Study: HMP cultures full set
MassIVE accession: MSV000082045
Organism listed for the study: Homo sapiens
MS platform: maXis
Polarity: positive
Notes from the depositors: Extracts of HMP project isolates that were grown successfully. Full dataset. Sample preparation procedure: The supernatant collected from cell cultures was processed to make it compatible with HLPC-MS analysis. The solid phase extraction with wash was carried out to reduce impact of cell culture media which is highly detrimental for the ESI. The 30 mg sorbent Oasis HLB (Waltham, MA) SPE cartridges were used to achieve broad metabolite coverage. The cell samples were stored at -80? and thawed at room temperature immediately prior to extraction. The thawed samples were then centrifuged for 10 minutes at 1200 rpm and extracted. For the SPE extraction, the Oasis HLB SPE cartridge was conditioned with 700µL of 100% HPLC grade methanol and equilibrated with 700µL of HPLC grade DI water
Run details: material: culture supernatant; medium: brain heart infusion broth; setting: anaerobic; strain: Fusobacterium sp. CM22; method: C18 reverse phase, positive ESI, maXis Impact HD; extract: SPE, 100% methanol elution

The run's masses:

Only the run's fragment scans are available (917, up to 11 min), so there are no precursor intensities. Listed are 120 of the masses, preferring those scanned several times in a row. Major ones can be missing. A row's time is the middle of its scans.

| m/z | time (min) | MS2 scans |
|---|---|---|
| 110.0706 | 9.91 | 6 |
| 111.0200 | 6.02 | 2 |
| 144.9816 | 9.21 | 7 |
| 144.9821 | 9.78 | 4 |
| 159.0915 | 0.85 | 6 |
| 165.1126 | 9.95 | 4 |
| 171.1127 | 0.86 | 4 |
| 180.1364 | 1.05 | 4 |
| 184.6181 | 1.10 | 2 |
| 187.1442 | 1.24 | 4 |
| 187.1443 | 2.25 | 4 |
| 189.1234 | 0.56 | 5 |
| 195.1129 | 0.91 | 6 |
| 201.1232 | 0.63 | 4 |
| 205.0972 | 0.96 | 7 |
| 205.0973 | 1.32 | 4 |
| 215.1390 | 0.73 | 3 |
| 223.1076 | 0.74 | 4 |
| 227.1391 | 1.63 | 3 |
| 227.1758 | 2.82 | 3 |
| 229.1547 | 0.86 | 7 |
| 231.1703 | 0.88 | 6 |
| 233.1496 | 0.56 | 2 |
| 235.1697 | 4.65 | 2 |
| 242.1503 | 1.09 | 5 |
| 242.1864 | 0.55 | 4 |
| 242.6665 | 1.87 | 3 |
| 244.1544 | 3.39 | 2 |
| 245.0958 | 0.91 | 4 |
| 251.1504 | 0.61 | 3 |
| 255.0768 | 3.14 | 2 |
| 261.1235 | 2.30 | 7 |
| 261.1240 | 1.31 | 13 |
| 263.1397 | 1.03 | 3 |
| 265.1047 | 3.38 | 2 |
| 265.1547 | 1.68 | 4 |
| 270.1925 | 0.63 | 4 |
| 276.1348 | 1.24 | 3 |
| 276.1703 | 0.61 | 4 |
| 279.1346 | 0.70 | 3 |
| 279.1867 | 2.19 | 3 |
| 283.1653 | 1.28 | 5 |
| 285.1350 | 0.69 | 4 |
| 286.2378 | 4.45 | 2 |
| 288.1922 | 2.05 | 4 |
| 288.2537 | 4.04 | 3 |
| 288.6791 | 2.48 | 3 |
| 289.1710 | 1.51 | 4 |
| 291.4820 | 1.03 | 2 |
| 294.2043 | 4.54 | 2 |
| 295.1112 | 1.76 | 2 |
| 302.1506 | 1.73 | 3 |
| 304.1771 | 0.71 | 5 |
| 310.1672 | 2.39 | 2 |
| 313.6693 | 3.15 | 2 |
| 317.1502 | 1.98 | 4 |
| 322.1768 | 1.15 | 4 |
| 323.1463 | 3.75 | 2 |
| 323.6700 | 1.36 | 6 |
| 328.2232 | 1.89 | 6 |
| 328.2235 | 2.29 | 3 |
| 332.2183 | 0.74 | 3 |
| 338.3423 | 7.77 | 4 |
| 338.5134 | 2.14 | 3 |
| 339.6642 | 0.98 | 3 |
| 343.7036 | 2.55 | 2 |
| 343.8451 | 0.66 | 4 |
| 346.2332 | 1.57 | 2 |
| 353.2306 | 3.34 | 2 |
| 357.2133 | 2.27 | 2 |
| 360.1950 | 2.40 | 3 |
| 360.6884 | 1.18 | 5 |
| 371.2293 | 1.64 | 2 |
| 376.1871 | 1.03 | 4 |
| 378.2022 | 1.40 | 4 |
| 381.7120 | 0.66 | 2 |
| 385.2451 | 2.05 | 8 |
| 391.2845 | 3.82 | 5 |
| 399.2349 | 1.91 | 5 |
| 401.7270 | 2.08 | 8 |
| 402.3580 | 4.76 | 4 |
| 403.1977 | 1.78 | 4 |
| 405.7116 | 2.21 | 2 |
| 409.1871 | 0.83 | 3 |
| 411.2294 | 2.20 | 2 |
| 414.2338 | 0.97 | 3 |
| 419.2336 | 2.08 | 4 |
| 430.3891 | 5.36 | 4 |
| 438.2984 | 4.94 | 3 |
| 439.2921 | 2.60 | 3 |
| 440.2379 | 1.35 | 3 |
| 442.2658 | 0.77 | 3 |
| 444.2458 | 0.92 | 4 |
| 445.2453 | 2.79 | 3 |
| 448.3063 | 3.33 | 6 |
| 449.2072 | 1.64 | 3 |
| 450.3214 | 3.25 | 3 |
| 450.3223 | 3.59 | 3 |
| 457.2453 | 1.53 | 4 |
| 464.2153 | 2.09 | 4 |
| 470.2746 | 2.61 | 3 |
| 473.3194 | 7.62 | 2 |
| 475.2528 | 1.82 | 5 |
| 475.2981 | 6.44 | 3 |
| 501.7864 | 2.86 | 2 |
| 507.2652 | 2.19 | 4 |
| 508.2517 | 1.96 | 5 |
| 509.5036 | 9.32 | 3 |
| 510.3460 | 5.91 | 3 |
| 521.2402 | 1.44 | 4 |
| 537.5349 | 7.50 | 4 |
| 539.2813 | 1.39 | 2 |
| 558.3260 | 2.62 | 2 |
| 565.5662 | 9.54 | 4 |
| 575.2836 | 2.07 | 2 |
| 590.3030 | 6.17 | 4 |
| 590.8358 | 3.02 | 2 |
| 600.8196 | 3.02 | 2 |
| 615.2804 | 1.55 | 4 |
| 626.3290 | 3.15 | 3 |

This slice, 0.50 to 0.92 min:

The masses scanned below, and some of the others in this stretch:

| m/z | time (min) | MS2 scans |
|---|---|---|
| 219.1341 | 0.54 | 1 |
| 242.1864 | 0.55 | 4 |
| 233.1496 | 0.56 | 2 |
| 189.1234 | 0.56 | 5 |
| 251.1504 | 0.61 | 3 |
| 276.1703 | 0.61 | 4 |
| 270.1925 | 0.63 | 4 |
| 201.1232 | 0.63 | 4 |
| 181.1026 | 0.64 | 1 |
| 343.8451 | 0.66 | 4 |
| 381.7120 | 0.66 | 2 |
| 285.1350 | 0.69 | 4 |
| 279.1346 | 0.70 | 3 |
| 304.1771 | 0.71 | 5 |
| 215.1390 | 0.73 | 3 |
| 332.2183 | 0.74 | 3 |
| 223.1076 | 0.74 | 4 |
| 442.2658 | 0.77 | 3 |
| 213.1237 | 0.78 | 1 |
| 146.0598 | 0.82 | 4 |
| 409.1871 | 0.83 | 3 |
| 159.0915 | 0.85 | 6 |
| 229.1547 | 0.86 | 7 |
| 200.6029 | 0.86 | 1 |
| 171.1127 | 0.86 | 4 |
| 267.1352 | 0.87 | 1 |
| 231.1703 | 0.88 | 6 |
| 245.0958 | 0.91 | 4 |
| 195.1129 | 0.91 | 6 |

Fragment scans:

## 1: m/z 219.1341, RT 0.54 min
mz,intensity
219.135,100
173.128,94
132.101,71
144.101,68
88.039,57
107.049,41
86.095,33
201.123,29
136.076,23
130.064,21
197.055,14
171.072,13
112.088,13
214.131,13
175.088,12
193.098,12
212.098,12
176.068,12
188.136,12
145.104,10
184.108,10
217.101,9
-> Neutral losses: H2O to 201.123, CH2O2 to 173.128, C2H5NO2 to 144.101. Fragments with one fitting formula: 173.128 C8H17N2O2+, 144.101 C7H14NO2+, 88.039 C3H6NO2+.

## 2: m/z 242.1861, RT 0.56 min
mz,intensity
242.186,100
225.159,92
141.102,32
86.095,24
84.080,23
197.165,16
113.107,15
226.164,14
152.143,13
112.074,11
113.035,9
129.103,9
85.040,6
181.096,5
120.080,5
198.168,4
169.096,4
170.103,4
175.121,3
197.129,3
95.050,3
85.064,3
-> Neutral losses: NH3 to 225.159, CH3NO to 197.165. Likely formula C12H23N3O2 ([M+H]+, ion C12H24N3O2+). (p = 0.73).
Possible structures for C12H23N3O2 [M+H]+ (probability):
  3-(4-aminobutyl)-6-(2-methylpropyl)piperazine-2,5-dione, CC(C)CC1NC(=O)C(CCCCN)NC1=O, p=0.40
  3-(4-aminobutyl)-6-[(2S)-butan-2-yl]piperazine-2,5-dione, CCC(C)C1NC(=O)C(CCCCN)NC1=O (in silico), p=0.10
  not listed, p=0.50

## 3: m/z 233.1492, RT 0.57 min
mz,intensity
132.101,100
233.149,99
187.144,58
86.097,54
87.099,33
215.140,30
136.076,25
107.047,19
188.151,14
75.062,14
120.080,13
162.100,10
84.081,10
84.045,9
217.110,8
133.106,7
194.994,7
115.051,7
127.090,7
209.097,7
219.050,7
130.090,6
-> Neutral losses: CH2O2 to 187.144. Likely formula C10H20N2O4 ([M+H]+, ion C10H21N2O4+). (p = 0.84).
Possible structures for C10H20N2O4 [M+H]+ (probability):
  2-[(3-amino-2-hydroxybutanoyl)amino]-4-methylpentanoic acid, CC(C)CC(NC(=O)C(O)C(C)N)C(=O)O, p=0.06
  Threonylleucine, CC(C)CC(NC(=O)C(N)C(C)O)C(=O)O, p=0.04
  not listed, p=0.90

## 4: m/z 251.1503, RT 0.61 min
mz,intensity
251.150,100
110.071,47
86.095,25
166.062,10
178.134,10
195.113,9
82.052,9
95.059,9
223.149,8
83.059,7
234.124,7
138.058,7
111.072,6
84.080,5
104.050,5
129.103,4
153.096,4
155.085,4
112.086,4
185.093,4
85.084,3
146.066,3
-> Likely formula C12H18N4O2 ([M+H]+, ion C12H19N4O2+). (p = 0.79).
Possible structures for C12H18N4O2 [M+H]+ (probability):
  Cyclo(histidyl-leucyl), CC(C)CC1NC(=O)C(Cc2cnc[nH]2)NC1=O, p=0.21
  not listed, p=0.79

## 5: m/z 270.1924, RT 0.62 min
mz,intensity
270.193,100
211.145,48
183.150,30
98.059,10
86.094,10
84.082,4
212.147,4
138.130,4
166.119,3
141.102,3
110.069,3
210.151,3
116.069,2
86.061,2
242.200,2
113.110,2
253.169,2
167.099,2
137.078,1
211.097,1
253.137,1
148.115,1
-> Composition C12H24N5O2+; not identified further. A better scan would help confirm this.

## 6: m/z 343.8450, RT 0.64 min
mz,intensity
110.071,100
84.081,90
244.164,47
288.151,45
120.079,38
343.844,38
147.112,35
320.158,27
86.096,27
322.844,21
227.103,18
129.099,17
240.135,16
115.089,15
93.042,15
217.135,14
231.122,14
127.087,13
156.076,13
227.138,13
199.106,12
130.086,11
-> Fragments with one fitting formula: 130.086 C6H12NO2+, 110.071 C5H8N3+, 86.096 C5H12N+. Commonly read as 110.071 (histidine immonium), 86.096 (leucine or isoleucine immonium), though other structures fit.

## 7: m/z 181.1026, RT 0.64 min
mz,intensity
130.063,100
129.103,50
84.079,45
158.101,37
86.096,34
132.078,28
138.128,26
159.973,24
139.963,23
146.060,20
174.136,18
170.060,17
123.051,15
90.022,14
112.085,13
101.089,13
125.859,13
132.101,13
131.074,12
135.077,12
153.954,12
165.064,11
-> Not annotated.

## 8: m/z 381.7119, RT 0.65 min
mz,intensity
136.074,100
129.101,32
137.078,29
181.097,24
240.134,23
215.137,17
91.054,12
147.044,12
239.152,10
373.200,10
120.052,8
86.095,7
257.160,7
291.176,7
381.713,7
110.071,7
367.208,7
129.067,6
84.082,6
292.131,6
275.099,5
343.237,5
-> Fragments with one fitting formula: 110.071 C5H8N3+, 91.054 C7H7+.

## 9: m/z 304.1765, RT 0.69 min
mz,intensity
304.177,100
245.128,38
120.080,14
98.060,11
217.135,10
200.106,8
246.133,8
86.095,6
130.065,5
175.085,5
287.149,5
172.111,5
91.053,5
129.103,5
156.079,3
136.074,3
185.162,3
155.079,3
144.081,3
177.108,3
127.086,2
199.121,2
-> Neutral losses: NH3 to 287.149. [M+H]+ of C15H21N5O2; probably N=C(N)NCCCC1NC(=O)C(Cc2ccccc2)NC1=O or a near isomer. (p = 0.75) Likely class: Carboxylic acids and derivatives.

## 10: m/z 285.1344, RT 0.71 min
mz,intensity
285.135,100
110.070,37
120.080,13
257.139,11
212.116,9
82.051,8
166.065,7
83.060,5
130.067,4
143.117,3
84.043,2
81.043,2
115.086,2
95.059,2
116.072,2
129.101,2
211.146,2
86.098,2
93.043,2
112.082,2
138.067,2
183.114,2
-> Neutral losses: CO to 257.139. Tentative composition C15H17N4O2+. A better scan would help confirm this.

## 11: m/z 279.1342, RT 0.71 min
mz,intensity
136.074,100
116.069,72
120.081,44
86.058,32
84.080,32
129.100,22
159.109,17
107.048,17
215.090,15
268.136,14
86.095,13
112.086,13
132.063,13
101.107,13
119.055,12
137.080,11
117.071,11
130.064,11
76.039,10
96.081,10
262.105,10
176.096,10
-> [M+H]+ of C14H18N2O4; a weak lead is tyrosyl-proline, NC(Cc1ccc(O)cc1)C(=O)N1CCCC1C(=O)O or something close to it. (p = 0.59). Likely class: Carboxylic acids and derivatives.
Possible structures for C14H18N2O4 [M+H]+ (probability):
  tyrosyl-proline, NC(Cc1ccc(O)cc1)C(=O)N1CCCC1C(=O)O, p=0.21
  not listed, p=0.79

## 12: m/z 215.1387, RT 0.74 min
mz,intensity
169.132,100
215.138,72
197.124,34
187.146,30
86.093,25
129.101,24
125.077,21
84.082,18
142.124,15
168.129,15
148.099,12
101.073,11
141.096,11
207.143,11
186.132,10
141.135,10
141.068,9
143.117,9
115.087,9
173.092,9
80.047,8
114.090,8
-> Neutral losses: CH2O2 to 169.132. Tentative composition C10H19N2O3+.

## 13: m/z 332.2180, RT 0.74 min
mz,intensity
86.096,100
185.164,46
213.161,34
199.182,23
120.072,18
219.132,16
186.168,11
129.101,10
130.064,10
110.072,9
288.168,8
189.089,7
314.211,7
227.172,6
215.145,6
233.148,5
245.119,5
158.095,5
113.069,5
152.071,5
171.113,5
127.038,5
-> Likely formula C15H29N3O5 ([M+H]+, ion C15H30N3O5+). A better scan would help confirm this. (p = 0.92)

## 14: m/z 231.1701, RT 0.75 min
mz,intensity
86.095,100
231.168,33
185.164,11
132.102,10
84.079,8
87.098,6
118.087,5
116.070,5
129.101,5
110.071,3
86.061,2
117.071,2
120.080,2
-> Neutral losses: CH2O2 to 185.164. Likely formula C11H22N2O3 ([M+H]+, ion C11H23N2O3+). (p = 0.93). Likely class: Carboxylic acids and derivatives. A better scan would help confirm this.
Possible structures for C11H22N2O3 [M+H]+ (probability):
  Valylleucine, CC(C)CC(NC(=O)C(N)C(C)C)C(=O)O, p=0.07
  ValylIsoleucine, CCC(C)C(NC(=O)C(N)C(C)C)C(=O)O, p=0.06
  Leucylvaline, CC(C)CC(N)C(=O)NC(C(=O)O)C(C)C, p=0.05
  CCCCNCC(=O)NC(C(=O)O)C(C)C, p=0.03
  2-(5-aminopentanoylamino)-4-methylpentanoic acid, CC(C)CC(NC(=O)CCCCN)C(=O)O, p=0.03
  not listed, p=0.76

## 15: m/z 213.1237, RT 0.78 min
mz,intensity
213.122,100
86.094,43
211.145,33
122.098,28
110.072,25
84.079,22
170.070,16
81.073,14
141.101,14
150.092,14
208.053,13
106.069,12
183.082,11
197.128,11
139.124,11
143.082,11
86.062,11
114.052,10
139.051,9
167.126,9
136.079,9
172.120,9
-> Composition C10H17N2O3+; not identified further. A better scan would help confirm this.

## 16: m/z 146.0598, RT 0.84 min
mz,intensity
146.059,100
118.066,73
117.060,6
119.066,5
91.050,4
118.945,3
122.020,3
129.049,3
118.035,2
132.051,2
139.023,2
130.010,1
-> Neutral losses: CO to 118.066. Composition C9H8NO+; not identified further. A better scan would help confirm this.

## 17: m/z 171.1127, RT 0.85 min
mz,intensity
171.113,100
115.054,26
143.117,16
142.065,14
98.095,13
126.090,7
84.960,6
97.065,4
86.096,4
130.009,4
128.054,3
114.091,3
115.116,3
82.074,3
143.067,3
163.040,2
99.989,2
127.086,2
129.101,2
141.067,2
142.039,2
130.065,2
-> Neutral losses: CO to 143.117, CH3NO to 126.090. Likely formula C8H14N2O2 ([M+H]+, ion C8H15N2O2+).

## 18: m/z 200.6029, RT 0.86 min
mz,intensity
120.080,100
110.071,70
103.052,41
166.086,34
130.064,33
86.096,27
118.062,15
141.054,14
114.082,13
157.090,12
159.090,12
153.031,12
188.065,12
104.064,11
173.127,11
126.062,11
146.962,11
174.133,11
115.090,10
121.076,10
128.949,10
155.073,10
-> No annotation.

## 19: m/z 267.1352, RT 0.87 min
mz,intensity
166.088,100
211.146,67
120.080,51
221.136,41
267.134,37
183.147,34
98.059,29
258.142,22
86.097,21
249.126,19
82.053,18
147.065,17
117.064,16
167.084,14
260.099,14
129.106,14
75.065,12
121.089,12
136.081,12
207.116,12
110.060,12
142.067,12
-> Unassigned.

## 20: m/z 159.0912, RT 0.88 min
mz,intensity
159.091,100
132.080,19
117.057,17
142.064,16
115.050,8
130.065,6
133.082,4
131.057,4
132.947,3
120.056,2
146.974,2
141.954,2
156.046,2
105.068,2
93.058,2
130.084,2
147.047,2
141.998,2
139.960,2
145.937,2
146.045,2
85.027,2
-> Neutral losses: NH3 to 142.064, HCN to 132.080. Likely formula C10H10N2 ([M+H]+, ion C10H11N2+). (p = 0.87). Likely class: Indoles and derivatives. A better scan would help confirm this.
Possible structures for C10H10N2 [M+H]+ (probability):
  1,2,3,4-tetrahydropyrrolo[2,3-b]indole, c1ccc2c3c([nH]c2c1)NCC3, p=0.35
  3-(aziridin-2-yl)-1H-indole, c1ccc2c(C3CN3)c[nH]c2c1, p=0.13
  2-(1H-indol-3-yl)ethanimine, N=CCc1c[nH]c2ccccc12, p=0.07
  not listed, p=0.45

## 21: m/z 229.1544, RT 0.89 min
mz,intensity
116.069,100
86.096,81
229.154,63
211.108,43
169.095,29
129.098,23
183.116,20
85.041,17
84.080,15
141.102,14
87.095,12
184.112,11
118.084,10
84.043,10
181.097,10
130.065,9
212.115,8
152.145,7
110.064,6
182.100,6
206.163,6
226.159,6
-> Composition C11H21N2O3+; not identified further. A better scan would help confirm this. Much of the strong signal is not assigned to this ion.

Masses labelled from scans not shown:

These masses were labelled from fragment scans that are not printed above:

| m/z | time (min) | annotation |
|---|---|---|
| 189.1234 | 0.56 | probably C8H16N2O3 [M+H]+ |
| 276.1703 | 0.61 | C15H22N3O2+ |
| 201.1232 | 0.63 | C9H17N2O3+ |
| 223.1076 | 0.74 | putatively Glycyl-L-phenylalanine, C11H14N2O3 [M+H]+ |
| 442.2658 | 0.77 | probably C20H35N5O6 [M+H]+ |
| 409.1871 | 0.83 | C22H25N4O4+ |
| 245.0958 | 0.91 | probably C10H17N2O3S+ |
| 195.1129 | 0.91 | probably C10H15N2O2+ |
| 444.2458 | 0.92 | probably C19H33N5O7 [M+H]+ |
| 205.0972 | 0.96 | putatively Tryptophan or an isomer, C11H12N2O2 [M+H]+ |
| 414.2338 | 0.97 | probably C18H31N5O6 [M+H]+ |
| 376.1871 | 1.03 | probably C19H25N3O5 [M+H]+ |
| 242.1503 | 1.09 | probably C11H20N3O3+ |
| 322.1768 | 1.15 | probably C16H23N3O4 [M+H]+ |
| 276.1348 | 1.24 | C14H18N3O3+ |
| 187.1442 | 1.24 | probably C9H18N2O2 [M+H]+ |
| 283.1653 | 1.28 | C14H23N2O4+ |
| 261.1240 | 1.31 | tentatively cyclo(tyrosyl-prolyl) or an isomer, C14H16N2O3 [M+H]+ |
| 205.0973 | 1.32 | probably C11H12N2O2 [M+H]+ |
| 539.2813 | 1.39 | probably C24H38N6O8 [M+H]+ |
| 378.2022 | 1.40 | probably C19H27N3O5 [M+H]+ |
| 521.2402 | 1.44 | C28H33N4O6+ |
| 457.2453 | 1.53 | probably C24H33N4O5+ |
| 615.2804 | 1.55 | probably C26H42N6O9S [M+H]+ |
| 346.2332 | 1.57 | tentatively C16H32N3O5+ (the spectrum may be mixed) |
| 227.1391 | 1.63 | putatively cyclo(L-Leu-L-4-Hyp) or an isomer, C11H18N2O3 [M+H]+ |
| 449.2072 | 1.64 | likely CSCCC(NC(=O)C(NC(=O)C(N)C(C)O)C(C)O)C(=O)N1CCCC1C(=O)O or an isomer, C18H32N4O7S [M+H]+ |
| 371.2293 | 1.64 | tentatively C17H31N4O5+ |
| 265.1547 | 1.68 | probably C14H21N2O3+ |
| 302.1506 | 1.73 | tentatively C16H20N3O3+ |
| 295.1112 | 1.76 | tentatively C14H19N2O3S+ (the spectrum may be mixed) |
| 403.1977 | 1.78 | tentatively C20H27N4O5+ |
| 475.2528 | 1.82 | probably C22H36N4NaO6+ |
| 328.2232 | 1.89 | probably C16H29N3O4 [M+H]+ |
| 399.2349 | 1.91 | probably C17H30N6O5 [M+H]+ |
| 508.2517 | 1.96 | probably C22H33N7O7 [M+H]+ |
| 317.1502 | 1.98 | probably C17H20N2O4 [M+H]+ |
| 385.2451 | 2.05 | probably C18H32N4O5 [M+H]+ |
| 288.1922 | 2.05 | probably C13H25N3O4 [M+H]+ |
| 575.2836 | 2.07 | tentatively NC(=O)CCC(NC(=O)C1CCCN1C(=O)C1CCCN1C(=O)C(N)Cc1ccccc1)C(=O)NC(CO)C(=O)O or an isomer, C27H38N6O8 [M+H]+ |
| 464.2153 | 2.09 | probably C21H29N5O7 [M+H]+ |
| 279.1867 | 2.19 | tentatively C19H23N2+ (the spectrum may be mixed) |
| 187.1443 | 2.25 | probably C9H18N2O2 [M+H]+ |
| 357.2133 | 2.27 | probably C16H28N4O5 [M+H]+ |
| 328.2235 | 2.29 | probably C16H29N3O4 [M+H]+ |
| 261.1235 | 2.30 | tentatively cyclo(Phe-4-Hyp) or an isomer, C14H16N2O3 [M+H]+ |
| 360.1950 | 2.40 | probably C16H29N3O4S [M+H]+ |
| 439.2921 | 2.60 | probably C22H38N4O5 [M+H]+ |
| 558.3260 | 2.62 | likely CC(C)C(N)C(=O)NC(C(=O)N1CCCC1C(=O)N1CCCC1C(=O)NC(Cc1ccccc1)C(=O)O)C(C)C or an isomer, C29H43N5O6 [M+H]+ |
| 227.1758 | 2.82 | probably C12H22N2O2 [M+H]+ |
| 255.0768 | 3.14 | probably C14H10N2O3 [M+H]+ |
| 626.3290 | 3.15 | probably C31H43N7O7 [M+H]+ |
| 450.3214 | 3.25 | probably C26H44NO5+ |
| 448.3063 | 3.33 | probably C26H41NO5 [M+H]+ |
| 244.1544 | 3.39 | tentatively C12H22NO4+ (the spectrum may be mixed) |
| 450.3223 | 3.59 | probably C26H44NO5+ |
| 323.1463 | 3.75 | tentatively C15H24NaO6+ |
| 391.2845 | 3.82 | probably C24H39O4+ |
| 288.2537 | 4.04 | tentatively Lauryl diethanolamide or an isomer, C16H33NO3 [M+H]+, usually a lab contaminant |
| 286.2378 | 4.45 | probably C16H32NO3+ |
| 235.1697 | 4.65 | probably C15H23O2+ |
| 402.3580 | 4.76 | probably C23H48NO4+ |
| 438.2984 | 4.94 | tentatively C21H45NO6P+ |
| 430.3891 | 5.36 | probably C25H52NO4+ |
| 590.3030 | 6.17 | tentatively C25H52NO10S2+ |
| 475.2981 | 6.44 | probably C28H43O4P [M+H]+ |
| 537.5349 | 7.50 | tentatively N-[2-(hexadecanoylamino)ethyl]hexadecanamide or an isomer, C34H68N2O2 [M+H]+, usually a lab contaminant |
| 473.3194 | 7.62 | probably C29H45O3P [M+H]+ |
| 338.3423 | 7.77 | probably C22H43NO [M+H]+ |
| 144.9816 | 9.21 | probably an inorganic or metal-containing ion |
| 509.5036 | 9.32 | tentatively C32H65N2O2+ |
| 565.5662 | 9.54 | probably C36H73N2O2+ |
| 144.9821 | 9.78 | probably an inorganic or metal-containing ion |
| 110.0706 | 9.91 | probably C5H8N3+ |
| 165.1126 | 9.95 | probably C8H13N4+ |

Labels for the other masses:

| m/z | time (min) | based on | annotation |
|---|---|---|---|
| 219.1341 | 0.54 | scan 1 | not assigned |
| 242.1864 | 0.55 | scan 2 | probably C12H23N3O2 [M+H]+ |
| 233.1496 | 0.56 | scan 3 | probably C10H20N2O4 [M+H]+ |
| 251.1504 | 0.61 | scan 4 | probably C12H18N4O2 [M+H]+ |
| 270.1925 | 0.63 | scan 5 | probably C12H24N5O2+ |
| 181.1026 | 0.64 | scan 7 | not assigned |
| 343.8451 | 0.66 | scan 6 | not assigned |
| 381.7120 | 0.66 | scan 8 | not assigned |
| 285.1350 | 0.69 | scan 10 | tentatively C15H17N4O2+ |
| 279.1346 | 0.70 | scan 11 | tentatively tyrosyl-proline or an isomer, C14H18N2O4 [M+H]+ |
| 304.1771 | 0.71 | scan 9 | likely N=C(N)NCCCC1NC(=O)C(Cc2ccccc2)NC1=O or an isomer, C15H21N5O2 [M+H]+ |
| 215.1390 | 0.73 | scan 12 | tentatively C10H19N2O3+ |
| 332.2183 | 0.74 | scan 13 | probably C15H29N3O5 [M+H]+ |
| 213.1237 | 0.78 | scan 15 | probably C10H17N2O3+ |
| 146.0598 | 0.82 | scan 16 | probably C9H8NO+ |
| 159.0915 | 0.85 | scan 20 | probably C10H10N2 [M+H]+ |
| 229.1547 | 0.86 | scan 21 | probably C11H21N2O3+ (the spectrum may be mixed) |
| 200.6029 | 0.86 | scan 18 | not assigned |
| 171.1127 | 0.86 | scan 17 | probably C8H14N2O2 [M+H]+ |
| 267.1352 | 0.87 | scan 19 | not assigned |
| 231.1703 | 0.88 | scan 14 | probably C11H22N2O3 [M+H]+ |
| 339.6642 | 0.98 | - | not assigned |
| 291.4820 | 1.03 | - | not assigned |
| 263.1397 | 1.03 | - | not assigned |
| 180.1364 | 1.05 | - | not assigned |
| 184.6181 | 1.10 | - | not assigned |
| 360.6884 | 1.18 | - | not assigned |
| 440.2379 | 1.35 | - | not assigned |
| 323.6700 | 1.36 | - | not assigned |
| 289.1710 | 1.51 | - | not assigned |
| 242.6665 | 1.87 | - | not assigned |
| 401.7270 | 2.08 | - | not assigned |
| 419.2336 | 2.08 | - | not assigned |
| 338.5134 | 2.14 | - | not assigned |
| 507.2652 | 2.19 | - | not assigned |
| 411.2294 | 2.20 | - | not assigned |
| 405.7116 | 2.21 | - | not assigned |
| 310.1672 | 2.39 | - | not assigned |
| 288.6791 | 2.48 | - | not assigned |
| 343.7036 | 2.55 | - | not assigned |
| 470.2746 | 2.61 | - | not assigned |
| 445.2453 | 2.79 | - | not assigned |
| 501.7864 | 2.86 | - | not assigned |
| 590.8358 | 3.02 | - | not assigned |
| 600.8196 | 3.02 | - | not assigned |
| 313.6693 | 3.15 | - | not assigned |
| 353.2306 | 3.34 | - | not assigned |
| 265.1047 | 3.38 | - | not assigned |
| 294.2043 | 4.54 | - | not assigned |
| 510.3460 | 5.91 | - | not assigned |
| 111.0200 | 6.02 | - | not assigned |